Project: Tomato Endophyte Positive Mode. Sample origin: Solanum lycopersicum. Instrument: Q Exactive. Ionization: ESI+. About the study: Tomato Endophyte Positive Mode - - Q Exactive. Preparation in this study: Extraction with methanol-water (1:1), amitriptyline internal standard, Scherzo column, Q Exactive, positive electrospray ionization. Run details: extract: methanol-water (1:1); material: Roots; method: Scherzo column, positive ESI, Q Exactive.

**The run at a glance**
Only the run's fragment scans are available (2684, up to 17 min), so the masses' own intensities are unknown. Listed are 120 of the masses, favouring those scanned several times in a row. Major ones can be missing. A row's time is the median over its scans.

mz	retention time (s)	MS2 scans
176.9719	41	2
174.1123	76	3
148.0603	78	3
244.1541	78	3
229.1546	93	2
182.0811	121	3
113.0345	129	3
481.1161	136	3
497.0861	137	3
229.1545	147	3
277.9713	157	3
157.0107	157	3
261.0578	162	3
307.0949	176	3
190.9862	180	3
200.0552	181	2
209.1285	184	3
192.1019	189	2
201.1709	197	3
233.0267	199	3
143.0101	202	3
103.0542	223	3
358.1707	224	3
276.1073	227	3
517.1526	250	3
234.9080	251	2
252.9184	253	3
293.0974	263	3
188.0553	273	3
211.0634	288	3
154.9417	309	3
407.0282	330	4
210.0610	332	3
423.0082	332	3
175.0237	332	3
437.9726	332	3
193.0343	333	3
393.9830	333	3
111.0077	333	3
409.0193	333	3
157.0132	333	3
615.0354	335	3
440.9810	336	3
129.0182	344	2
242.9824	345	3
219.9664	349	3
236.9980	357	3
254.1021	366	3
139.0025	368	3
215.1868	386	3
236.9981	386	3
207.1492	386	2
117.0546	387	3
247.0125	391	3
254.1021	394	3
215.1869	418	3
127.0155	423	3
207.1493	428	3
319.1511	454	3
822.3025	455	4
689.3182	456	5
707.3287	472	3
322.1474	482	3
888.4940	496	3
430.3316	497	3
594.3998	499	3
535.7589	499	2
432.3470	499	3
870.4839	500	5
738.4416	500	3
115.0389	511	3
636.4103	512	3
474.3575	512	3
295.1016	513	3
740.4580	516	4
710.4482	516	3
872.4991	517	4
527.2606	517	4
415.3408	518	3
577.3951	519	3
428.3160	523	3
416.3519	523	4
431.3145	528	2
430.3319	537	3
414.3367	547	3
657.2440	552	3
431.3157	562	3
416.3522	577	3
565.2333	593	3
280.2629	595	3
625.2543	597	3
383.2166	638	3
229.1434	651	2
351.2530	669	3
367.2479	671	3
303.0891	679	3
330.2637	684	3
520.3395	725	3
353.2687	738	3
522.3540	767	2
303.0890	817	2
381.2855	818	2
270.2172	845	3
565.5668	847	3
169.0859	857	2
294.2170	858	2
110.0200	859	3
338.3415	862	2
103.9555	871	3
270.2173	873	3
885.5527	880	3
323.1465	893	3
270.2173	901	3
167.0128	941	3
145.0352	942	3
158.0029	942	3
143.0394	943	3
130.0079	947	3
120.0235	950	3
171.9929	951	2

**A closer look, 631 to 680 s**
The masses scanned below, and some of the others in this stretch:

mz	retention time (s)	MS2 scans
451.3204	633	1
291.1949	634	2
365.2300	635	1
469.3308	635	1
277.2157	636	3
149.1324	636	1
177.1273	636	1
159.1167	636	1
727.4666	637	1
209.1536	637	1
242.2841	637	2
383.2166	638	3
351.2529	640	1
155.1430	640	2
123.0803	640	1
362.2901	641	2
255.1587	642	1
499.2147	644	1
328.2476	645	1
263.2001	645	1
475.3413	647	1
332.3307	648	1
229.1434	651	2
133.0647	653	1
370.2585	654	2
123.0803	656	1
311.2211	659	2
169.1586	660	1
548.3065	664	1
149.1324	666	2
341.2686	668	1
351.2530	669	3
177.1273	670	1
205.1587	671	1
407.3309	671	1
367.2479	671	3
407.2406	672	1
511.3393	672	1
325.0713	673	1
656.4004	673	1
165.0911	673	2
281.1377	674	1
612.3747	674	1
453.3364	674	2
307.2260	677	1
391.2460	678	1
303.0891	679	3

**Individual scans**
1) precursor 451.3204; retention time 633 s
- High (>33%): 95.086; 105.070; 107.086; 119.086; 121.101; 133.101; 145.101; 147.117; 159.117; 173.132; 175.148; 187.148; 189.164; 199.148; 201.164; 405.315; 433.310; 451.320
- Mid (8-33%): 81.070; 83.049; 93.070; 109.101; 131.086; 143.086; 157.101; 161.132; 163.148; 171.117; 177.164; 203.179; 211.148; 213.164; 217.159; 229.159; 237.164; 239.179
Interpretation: Ion formula C30H43O3+; adduct and structure open. Estimated probability 1.00. Class: Prenol lipids.
Peak assignments: 81.070 = C6H9+ | 83.049 = C5H7O+ | 93.070 = C7H9+ | 95.086 = C7H11+ | 105.070 = C8H9+ | 107.086 = C8H11+ | 109.101 = C8H13+ | 119.086 = C9H11+ | 121.101 = C9H13+ | 131.086 = C10H11+ | 133.101 = C10H13+ | 143.086 = C11H11+ | 145.101 = C11H13+ | 147.117 = C11H15+ | 157.101 = C12H13+ | 159.117 = C12H15+ | 161.132 = C12H17+ | 163.148 = C12H19+ | 171.117 = C13H15+ | 173.132 = C13H17+ | 175.148 = C13H19+ | 177.164 = C13H21+ | 187.148 = C14H19+ | 189.164 = C14H21+ | 199.148 = C15H19+ | 201.164 = C15H21+ | 203.179 = C15H23+ | 211.148 = C16H19+ | 213.164 = C16H21+ | 217.159 = C15H21O+ | 229.159 = C16H21O+ | 237.164 = C18H21+ | 239.179 = C18H23+ | 405.315 = C29H41O+ (loss of CH2O2) | 433.310 = C30H41O2+ (loss of H2O) | 451.320 = C30H43O3+ (precursor)

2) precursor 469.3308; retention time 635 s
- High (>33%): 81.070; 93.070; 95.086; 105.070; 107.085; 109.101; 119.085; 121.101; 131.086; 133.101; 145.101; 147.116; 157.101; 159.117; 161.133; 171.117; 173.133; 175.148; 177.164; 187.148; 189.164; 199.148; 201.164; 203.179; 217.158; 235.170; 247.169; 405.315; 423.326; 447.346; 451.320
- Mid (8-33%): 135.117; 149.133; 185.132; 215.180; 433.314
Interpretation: Ion formula C30H45O4+; adduct and structure open. Estimated probability 1.00. Class: Prenol lipids.
Peak assignments: 81.070 = C6H9+ | 93.070 = C7H9+ | 95.086 = C7H11+ | 105.070 = C8H9+ | 107.085 = C8H11+ | 109.101 = C8H13+ | 119.085 = C9H11+ | 121.101 = C9H13+ | 131.086 = C10H11+ | 133.101 = C10H13+ | 135.117 = C10H15+ | 145.101 = C11H13+ | 147.116 = C11H15+ | 149.133 = C11H17+ | 157.101 = C12H13+ | 159.117 = C12H15+ | 161.133 = C12H17+ | 171.117 = C13H15+ | 173.133 = C13H17+ | 175.148 = C13H19+ | 177.164 = C13H21+ | 185.132 = C14H17+ | 187.148 = C14H19+ | 189.164 = C14H21+ | 199.148 = C15H19+ | 201.164 = C15H21+ | 203.179 = C15H23+ | 215.180 = C16H23+ | 217.158 = C15H21O+ | 235.170 = C15H23O2+ | 247.169 = C16H23O2+ | 405.315 = C29H41O+ (loss of CH2O2 + H2O) | 423.326 = C29H43O2+ (loss of CH2O2) | 451.320 = C30H43O3+ (loss of H2O)

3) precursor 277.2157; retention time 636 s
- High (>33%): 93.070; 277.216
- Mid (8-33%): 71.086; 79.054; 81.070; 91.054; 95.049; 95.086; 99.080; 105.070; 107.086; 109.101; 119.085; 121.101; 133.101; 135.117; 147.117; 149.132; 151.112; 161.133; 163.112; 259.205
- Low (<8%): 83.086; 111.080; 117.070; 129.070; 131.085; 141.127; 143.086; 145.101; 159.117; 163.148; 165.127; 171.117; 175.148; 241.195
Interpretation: Ion formula C18H29O2+; adduct and structure open. Estimated probability 1.00.
Peak assignments: 71.086 = C5H11+ | 79.054 = C6H7+ (loss of C12H22O2) | 81.070 = C6H9+ (loss of C12H20O2) | 83.086 = C6H11+ (loss of C12H18O2) | 91.054 = C7H7+ (loss of C11H22O2) | 93.070 = C7H9+ (loss of C11H20O2) | 95.049 = C6H7O+ (loss of C12H22O) | 95.086 = C7H11+ (loss of C11H18O2) | 99.080 = C6H11O+ (loss of C12H18O) | 105.070 = C8H9+ (loss of C10H20O2) | 107.086 = C8H11+ (loss of C10H18O2) | 109.101 = C8H13+ (loss of C10H16O2) | 111.080 = C7H11O+ (loss of C11H18O) | 117.070 = C9H9+ (loss of C9H20O2) | 119.085 = C9H11+ (loss of C9H18O2) | 121.101 = C9H13+ (loss of C9H16O2) | 129.070 = C10H9+ | 131.085 = C10H11+ (loss of C8H18O2) | 133.101 = C10H13+ (loss of C8H16O2) | 135.117 = C10H15+ (loss of C8H14O2) | 141.127 = C9H17O+ (loss of C9H12O) | 143.086 = C11H11+ | 145.101 = C11H13+ (loss of C7H16O2) | 147.117 = C11H15+ (loss of C7H14O2) | 149.132 = C11H17+ (loss of C7H12O2) | 151.112 = C10H15O+ (loss of C8H14O) | 159.117 = C12H15+ (loss of C6H14O2) | 161.133 = C12H17+ (loss of C6H12O2) | 163.112 = C11H15O+ (loss of C7H14O) | 163.148 = C12H19+ (loss of C6H10O2) | 165.127 = C11H17O+ (loss of C7H12O) | 175.148 = C13H19+ (loss of C5H10O2) | 241.195 = C18H25+ (loss of 2 H2O) | 259.205 = C18H27O+ (loss of H2O) | 277.216 = C18H29O2+ (precursor)

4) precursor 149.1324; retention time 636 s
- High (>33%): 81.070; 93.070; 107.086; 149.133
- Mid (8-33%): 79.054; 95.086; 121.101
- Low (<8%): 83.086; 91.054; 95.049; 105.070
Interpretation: Ion formula C11H17+; adduct and structure open. Estimated probability 1.00.
Peak assignments: 79.054 = C6H7+ (loss of C5H10) | 81.070 = C6H9+ (loss of C5H8) | 83.086 = C6H11+ (loss of C5H6) | 91.054 = C7H7+ (loss of C4H10) | 93.070 = C7H9+ (loss of C4H8) | 95.086 = C7H11+ (loss of C4H6) | 107.086 = C8H11+ (loss of C3H6) | 121.101 = C9H13+ (loss of C2H4) | 149.133 = C11H17+ (precursor)

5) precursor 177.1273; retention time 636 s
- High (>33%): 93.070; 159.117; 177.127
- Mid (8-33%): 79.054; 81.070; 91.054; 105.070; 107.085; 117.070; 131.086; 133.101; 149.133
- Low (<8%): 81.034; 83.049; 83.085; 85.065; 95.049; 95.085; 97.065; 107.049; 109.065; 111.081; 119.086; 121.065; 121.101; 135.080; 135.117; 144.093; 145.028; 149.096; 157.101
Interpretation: Ion formula C12H17O+; adduct and structure open. Estimated probability 1.00.
Peak assignments: 79.054 = C6H7+ (loss of C6H10O) | 81.034 = C5H5O+ (loss of C7H12) | 81.070 = C6H9+ (loss of C6H8O) | 83.049 = C5H7O+ (loss of C7H10) | 91.054 = C7H7+ (loss of C5H10O) | 93.070 = C7H9+ (loss of C5H8O) | 95.049 = C6H7O+ (loss of C6H10) | 95.085 = C7H11+ (loss of C5H6O) | 97.065 = C6H9O+ (loss of C6H8) | 105.070 = C8H9+ (loss of C4H8O) | 107.085 = C8H11+ (loss of C4H6O) | 109.065 = C7H9O+ (loss of C5H8) | 111.081 = C7H11O+ (loss of C5H6) | 117.070 = C9H9+ (loss of C3H8O) | 119.086 = C9H11+ (loss of C3H6O) | 121.065 = C8H9O+ (loss of C4H8) | 121.101 = C9H13+ (loss of C3H4O) | 131.086 = C10H11+ (loss of C2H6O) | 133.101 = C10H13+ (loss of C2H4O) | 135.080 = C9H11O+ (loss of C3H6) | 135.117 = C10H15+ (loss of C2H2O) | 149.096 = C10H13O+ (loss of C2H4) | 149.133 = C11H17+ (loss of CO) | 159.117 = C12H15+ (loss of H2O) | 177.127 = C12H17O+ (precursor)

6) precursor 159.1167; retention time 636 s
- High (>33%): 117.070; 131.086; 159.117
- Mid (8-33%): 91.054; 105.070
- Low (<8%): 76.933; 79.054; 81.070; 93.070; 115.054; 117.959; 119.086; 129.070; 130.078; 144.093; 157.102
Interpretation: Ion formula C12H15+; adduct and structure open. Estimated probability 1.00.
Peak assignments: 79.054 = C6H7+ (loss of C6H8) | 81.070 = C6H9+ (loss of C6H6) | 91.054 = C7H7+ (loss of C5H8) | 93.070 = C7H9+ (loss of C5H6) | 105.070 = C8H9+ (loss of C4H6) | 117.070 = C9H9+ (loss of C3H6) | 129.070 = C10H9+ (loss of C2H6) | 131.086 = C10H11+ (loss of C2H4) | 159.117 = C12H15+ (precursor)

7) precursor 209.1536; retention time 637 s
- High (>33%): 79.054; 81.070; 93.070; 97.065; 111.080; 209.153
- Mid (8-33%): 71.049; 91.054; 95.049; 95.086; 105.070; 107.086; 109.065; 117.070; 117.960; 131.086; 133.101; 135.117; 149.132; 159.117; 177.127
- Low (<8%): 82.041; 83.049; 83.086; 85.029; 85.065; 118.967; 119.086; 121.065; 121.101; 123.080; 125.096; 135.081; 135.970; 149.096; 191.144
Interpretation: Ion formula C13H21O2+; adduct and structure open. Estimated probability 1.00.
Peak assignments: 71.049 = C4H7O+ (loss of C9H14O) | 79.054 = C6H7+ (loss of C7H14O2) | 81.070 = C6H9+ (loss of C7H12O2) | 83.086 = C6H11+ (loss of C7H10O2) | 91.054 = C7H7+ (loss of C6H14O2) | 93.070 = C7H9+ (loss of C6H12O2) | 95.049 = C6H7O+ (loss of C7H14O) | 95.086 = C7H11+ (loss of C6H10O2) | 97.065 = C6H9O+ (loss of C7H12O) | 105.070 = C8H9+ (loss of C5H12O2) | 107.086 = C8H11+ (loss of C5H10O2) | 109.065 = C7H9O+ (loss of C6H12O) | 111.080 = C7H11O+ (loss of C6H10O) | 121.065 = C8H9O+ (loss of C5H12O) | 121.101 = C9H13+ (loss of C4H8O2) | 123.080 = C8H11O+ (loss of C5H10O) | 131.086 = C10H11+ | 133.101 = C10H13+ (loss of C3H8O2) | 135.081 = C9H11O+ (loss of C4H10O) | 135.117 = C10H15+ (loss of C3H6O2) | 149.132 = C11H17+ (loss of C2H4O2) | 159.117 = C12H15+ | 177.127 = C12H17O+ (loss of CH4O) | 209.153 = C13H21O2+ (precursor)

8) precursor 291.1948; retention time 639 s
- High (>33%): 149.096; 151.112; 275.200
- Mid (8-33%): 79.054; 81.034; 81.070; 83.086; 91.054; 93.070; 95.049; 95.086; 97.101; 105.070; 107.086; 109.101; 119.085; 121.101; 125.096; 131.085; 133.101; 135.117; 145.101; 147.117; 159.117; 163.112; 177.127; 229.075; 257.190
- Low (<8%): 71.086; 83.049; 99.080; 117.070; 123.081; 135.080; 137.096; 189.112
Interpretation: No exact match. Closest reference: FA 18:2;O3 ([M+H-2H2O]+ 293.2111), shifted by -2.0157 (-H2). Ion formula C18H27O3+. The scaffold is a hypothesis.
Peak assignments: 79.054 = C6H7+ | 81.070 = C6H9+ | 83.086 = C6H11+ | 91.054 = C7H7+ | 93.070 = C7H9+ (loss of C11H18O3) | 95.049 = C6H7O+ (loss of C12H20O2) | 95.086 = C7H11+ (loss of C11H16O3) | 97.101 = C7H13+ (loss of C11H14O3) | 105.070 = C8H9+ (loss of C10H18O3) | 107.086 = C8H11+ (loss of C10H16O3) | 109.101 = C8H13+ (loss of C10H14O3) | 117.070 = C9H9+ (loss of C9H18O3) | 119.085 = C9H11+ (loss of C9H16O3) | 121.101 = C9H13+ (loss of C9H14O3) | 123.081 = C8H11O+ (loss of C10H16O2) | 125.096 = C8H13O+ (loss of C10H14O2) | 131.085 = C10H11+ (loss of C8H16O3) | 133.101 = C10H13+ (loss of C8H14O3) | 135.080 = C9H11O+ (loss of C9H16O2) | 135.117 = C10H15+ (loss of C8H12O3) | 137.096 = C9H13O+ (loss of C9H14O2) | 145.101 = C11H13+ (loss of C7H14O3) | 147.117 = C11H15+ (loss of C7H12O3) | 149.096 = C10H13O+ (loss of C8H14O2) | 151.112 = C10H15O+ (loss of C8H12O2) | 159.117 = C12H15+ (loss of C6H12O3) | 163.112 = C11H15O+ (loss of C7H12O2)

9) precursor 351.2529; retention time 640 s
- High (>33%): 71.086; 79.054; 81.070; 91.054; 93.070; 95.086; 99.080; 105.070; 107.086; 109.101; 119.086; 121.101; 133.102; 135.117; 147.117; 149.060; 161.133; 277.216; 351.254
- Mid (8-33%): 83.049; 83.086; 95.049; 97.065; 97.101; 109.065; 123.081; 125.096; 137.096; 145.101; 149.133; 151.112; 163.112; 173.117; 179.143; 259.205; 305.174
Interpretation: Level 3: related to FA 18:3;O, with +C3H4O (+56.0262 Da). So [M+H]+ of C21H34O4. The formula is firmer than the structure.
Peak assignments: 71.086 = C5H11+ | 79.054 = C6H7+ | 81.070 = C6H9+ | 83.049 = C5H7O+ | 83.086 = C6H11+ | 91.054 = C7H7+ | 93.070 = C7H9+ | 95.049 = C6H7O+ | 95.086 = C7H11+ | 97.065 = C6H9O+ | 97.101 = C7H13+ | 99.080 = C6H11O+ | 105.070 = C8H9+ | 107.086 = C8H11+ | 109.101 = C8H13+ | 119.086 = C9H11+ | 121.101 = C9H13+ | 123.081 = C8H11O+ | 125.096 = C8H13O+ | 133.102 = C10H13+ | 135.117 = C10H15+ | 137.096 = C9H13O+ | 145.101 = C11H13+ | 147.117 = C11H15+ | 149.133 = C11H17+ | 151.112 = C10H15O+ | 161.133 = C12H17+ (loss of C9H18O4) | 163.112 = C11H15O+ (loss of C10H20O3) | 179.143 = C12H19O+ (loss of C9H16O3) | 277.216 = C18H29O2+ (loss of C3H6O2) | 351.254 = C21H35O4+ (precursor)

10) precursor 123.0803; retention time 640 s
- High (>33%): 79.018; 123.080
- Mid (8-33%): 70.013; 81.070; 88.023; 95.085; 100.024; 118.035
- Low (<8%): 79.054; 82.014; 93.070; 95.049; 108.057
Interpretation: C8H11O+; most likely C8H10O as [M+H]+. No structure assigned. Estimated probability 1.00.
Peak assignments: 79.018 = C5H3O+ (loss of C3H8) | 79.054 = C6H7+ (loss of C2H4O) | 81.070 = C6H9+ (loss of C2H2O) | 95.049 = C6H7O+ (loss of C2H4) | 95.085 = C7H11+ (loss of CO) | 123.080 = C8H11O+ (precursor)
Chance of each structure for C8H10O [M+H]+: 4-Ethylphenol, CCc1ccc(O)cc1: 13% | 1-Phenylethanol, CC(O)c1ccccc1: 5% | 2-Methylbenzyl alcohol, Cc1ccccc1CO: 4% | 2,6-Xylenol, Cc1cccc(C)c1O: 3% | none of these: 75%

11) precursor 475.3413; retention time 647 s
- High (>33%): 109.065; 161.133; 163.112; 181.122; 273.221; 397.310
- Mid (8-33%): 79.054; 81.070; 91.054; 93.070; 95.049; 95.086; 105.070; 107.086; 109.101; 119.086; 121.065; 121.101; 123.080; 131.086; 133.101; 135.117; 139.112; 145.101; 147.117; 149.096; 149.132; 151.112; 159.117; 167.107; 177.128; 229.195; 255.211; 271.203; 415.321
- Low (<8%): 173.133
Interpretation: Ion formula C29H47O5+; adduct and structure open. Estimated probability 0.96.
Peak assignments: 79.054 = C6H7+ | 81.070 = C6H9+ | 91.054 = C7H7+ | 93.070 = C7H9+ | 95.049 = C6H7O+ | 95.086 = C7H11+ | 105.070 = C8H9+ | 107.086 = C8H11+ | 109.065 = C7H9O+ | 109.101 = C8H13+ | 119.086 = C9H11+ | 121.065 = C8H9O+ | 121.101 = C9H13+ | 123.080 = C8H11O+ | 131.086 = C10H11+ | 133.101 = C10H13+ | 135.117 = C10H15+ | 139.112 = C9H15O+ | 145.101 = C11H13+ | 147.117 = C11H15+ | 149.096 = C10H13O+ | 149.132 = C11H17+ | 151.112 = C10H15O+ | 159.117 = C12H15+ | 161.133 = C12H17+ | 163.112 = C11H15O+ | 167.107 = C10H15O2+ | 173.133 = C13H17+ | 177.128 = C12H17O+ | 181.122 = C11H17O2+ | 229.195 = C17H25+ | 255.211 = C19H27+ | 273.221 = C19H29O+ | 397.310 = C27H41O2+ (loss of C2H6O3) | 415.321 = C27H43O3+ (loss of C2H4O2)

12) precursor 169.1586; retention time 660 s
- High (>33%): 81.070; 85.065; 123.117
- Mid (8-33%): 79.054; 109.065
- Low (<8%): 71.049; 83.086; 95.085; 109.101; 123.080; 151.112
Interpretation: Ion formula C11H21O+; adduct and structure open. Estimated probability 1.00.
Peak assignments: 79.054 = C6H7+ | 81.070 = C6H9+ (loss of C5H12O) | 85.065 = C5H9O+ (loss of C6H12) | 95.085 = C7H11+ (loss of C4H10O) | 123.117 = C9H15+ (loss of C2H6O)

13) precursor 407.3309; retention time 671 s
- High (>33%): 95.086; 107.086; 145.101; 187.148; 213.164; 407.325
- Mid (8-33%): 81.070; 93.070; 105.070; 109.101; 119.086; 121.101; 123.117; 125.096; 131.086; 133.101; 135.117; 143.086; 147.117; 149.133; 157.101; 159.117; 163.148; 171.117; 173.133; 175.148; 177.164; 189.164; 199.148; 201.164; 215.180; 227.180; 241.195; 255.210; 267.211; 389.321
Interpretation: Ion formula C29H43O+; adduct and structure open. Estimated probability 0.95. Class: Prenol lipids.
Peak assignments: 81.070 = C6H9+ | 93.070 = C7H9+ | 95.086 = C7H11+ | 105.070 = C8H9+ | 107.086 = C8H11+ | 109.101 = C8H13+ | 119.086 = C9H11+ | 121.101 = C9H13+ | 123.117 = C9H15+ | 125.096 = C8H13O+ | 131.086 = C10H11+ | 133.101 = C10H13+ | 135.117 = C10H15+ | 143.086 = C11H11+ | 145.101 = C11H13+ | 147.117 = C11H15+ | 149.133 = C11H17+ | 157.101 = C12H13+ | 159.117 = C12H15+ | 163.148 = C12H19+ | 171.117 = C13H15+ | 173.133 = C13H17+ | 175.148 = C13H19+ | 177.164 = C13H21+ | 187.148 = C14H19+ | 189.164 = C14H21+ | 199.148 = C15H19+ | 201.164 = C15H21+ | 213.164 = C16H21+ (loss of C13H22O) | 215.180 = C16H23+ (loss of C13H20O) | 227.180 = C17H23+ (loss of C12H20O) | 241.195 = C18H25+ (loss of C11H18O) | 255.210 = C19H27+ (loss of C10H16O) | 267.211 = C20H27+ (loss of C9H16O) | 389.321 = C29H41+ (loss of H2O)

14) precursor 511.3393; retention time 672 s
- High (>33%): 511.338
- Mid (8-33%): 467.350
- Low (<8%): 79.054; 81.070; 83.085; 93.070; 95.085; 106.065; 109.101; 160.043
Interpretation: Likely euscaphic acid, CC1CCC2(C(=O)O)CCC3(C)C(=CCC4C5(C)CC(O)C(O)C(C)(C)C5CCC43C)C2C1(C)O (C30H48O5, [M+Na]+). Estimated probability 0.75. Class: Prenol lipids.
Peak assignments: 79.054 = C6H7+ | 81.070 = C6H9+ | 83.085 = C6H11+ | 93.070 = C7H9+ | 95.085 = C7H11+ | 109.101 = C8H13+ | 467.350 = C29H48NaO3+ (loss of CO2) | 511.338 = C30H48NaO5+ (precursor)
Chance of each structure for C30H48O5 [M+Na]+: euscaphic acid, CC1CCC2(C(=O)O)CCC3(C)C(=CCC4C5(C)CC(O)C(O)C(C)(C)C5CCC43C)C2C1(C)O: 75% | Asiatic Acid, CC1CCC2(C(=O)O)CCC3(C)C(=CCC4C5(C)CC(O)C(O)C(C)(CO)C5CCC43C)C2C1C: 7% | uncaric acid, CC1CCC2(C(=O)O)CCC3(C)C(=CCC4C5(C)CCC(O)C(C)(C)C5C(O)CC43C)C2C1(C)O: 5% | none of these: 13%

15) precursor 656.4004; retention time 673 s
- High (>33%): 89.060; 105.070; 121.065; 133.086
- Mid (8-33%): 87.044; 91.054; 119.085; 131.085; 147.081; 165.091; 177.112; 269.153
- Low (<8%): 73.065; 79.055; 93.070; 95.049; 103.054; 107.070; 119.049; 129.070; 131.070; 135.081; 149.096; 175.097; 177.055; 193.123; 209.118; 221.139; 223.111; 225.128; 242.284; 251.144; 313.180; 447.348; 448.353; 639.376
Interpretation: C34H58NO11+; most likely C34H54O11 as [M+NH4]+. No structure assigned. Estimated probability 0.97.
Peak assignments: 87.044 = C4H7O2+ | 89.060 = C4H9O2+ | 91.054 = C7H7+ | 93.070 = C7H9+ | 103.054 = C8H7+ | 105.070 = C8H9+ | 107.070 = C4H11O3+ | 119.049 = C8H7O+ | 119.085 = C9H11+ | 121.065 = C8H9O+ | 131.070 = C6H11O3+ | 131.085 = C10H11+ | 133.086 = C6H13O3+ | 147.081 = C10H11O+ | 149.096 = C10H13O+ | 165.091 = C10H13O2+ | 177.112 = C8H17O4+ | 209.118 = C12H17O3+ | 223.111 = C16H15O+ | 225.128 = C16H17O+ | 242.284 = C16H36N+ | 251.144 = C18H19O+ | 269.153 = C18H21O2+ | 447.348 = C28H47O4+
Chance of each structure for C34H54O11 [M+NH4]+: CC(c1ccccc1)c1ccc(OCCOCCOCCOCCOCCOCCOCCOCCOCCOCCO)cc1 (in silico): 8% | CC(c1ccccc1)c1ccccc1OCCOCCOCCOCCOCCOCCOCCOCCOCCOCCO (in silico): 3% | none of these: 89%

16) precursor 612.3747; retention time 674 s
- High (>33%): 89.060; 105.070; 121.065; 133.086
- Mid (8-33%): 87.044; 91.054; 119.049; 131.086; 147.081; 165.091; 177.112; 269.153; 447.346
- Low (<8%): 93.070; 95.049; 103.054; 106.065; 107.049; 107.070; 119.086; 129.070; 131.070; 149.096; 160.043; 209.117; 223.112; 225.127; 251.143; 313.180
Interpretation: C32H54NO10+; most likely C32H50O10 as [M+NH4]+. No structure assigned. Estimated probability 0.90.
Peak assignments: 87.044 = C4H7O2+ | 89.060 = C4H9O2+ | 91.054 = C7H7+ | 93.070 = C7H9+ | 103.054 = C8H7+ | 105.070 = C8H9+ | 119.049 = C8H7O+ | 119.086 = C9H11+ | 121.065 = C8H9O+ | 129.070 = C10H9+ | 131.086 = C10H11+ | 133.086 = C6H13O3+ | 147.081 = C10H11O+ | 149.096 = C10H13O+ | 165.091 = C10H13O2+ | 177.112 = C8H17O4+ | 209.117 = C12H17O3+ | 223.112 = C16H15O+ | 225.127 = C16H17O+ | 251.143 = C18H19O+ | 269.153 = C18H21O2+ | 447.346 = C28H47O4+ (loss of C4H7NO6)
Chance of each structure for C32H50O10 [M+NH4]+: CC(c1ccccc1)c1ccc(OCCOCCOCCOCCOCCOCCOCCOCCOCCO)cc1 (in silico): 9% | OCCOCCOCCOCCOCCOCCOCCOCCOCCOc1ccccc1CCc1ccccc1 (in silico): 3% | none of these: 88%

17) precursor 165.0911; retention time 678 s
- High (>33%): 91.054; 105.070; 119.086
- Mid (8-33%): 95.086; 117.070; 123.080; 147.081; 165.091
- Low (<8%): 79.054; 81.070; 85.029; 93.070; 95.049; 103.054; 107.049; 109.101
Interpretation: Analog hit: 3-hydroxy-4,6-nonadienoic acid | CCC=CC=CC(O)CC(=O)O | [M+H-H2O]+ | delta +12.0000 | +C. That gives C10H13O2+. Treat the relationship as a lead only.
Peak assignments: 79.054 = C6H7+ (loss of C4H6O2) | 81.070 = C6H9+ (loss of C4H4O2) | 91.054 = C7H7+ (loss of C3H6O2) | 93.070 = C7H9+ (loss of C3H4O2) | 95.049 = C6H7O+ (loss of C4H6O) | 103.054 = C8H7+ (loss of C2H6O2) | 105.070 = C8H9+ (loss of C2H4O2) | 107.049 = C7H7O+ (loss of C3H6O) | 117.070 = C9H9+ (loss of CH4O2) | 119.086 = C9H11+ (loss of CH2O2) | 123.080 = C8H11O+ (loss of C2H2O) | 147.081 = C10H11O+ (loss of H2O) | 165.091 = C10H13O2+ (precursor)

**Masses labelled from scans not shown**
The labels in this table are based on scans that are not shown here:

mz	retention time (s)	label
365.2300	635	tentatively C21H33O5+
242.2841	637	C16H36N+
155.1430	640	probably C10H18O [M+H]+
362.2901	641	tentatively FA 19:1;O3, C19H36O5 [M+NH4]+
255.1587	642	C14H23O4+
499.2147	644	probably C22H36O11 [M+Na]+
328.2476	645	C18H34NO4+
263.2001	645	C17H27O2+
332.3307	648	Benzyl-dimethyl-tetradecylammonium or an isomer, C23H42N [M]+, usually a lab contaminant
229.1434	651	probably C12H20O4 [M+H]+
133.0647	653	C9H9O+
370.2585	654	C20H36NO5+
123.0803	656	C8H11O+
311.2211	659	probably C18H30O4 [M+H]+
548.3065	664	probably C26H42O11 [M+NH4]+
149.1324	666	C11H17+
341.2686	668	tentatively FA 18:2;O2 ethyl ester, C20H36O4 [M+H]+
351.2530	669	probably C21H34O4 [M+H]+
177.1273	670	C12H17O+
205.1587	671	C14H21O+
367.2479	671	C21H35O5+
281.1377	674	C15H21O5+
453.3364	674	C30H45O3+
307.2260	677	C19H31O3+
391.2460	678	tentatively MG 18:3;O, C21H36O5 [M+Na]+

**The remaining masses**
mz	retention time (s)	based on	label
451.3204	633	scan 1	C30H43O3+
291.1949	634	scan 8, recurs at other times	C18H27O3+ (perhaps background, or a peak's tail)
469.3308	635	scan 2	C30H45O4+
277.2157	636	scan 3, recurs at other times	C18H29O2+ (perhaps background, or a peak's tail)
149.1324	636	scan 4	C11H17+
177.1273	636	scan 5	C12H17O+
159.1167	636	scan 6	C12H15+
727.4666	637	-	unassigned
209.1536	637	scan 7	C13H21O2+
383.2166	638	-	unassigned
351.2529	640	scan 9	probably C21H34O4 [M+H]+
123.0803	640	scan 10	probably C8H10O [M+H]+
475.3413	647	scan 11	C29H47O5+
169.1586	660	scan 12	C11H21O+
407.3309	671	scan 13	C29H43O+
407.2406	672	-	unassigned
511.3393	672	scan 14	likely euscaphic acid, C30H48O5 [M+Na]+
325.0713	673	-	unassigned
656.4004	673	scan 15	probably C34H54O11 [M+NH4]+
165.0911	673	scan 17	C10H13O2+
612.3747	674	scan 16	probably C32H50O10 [M+NH4]+
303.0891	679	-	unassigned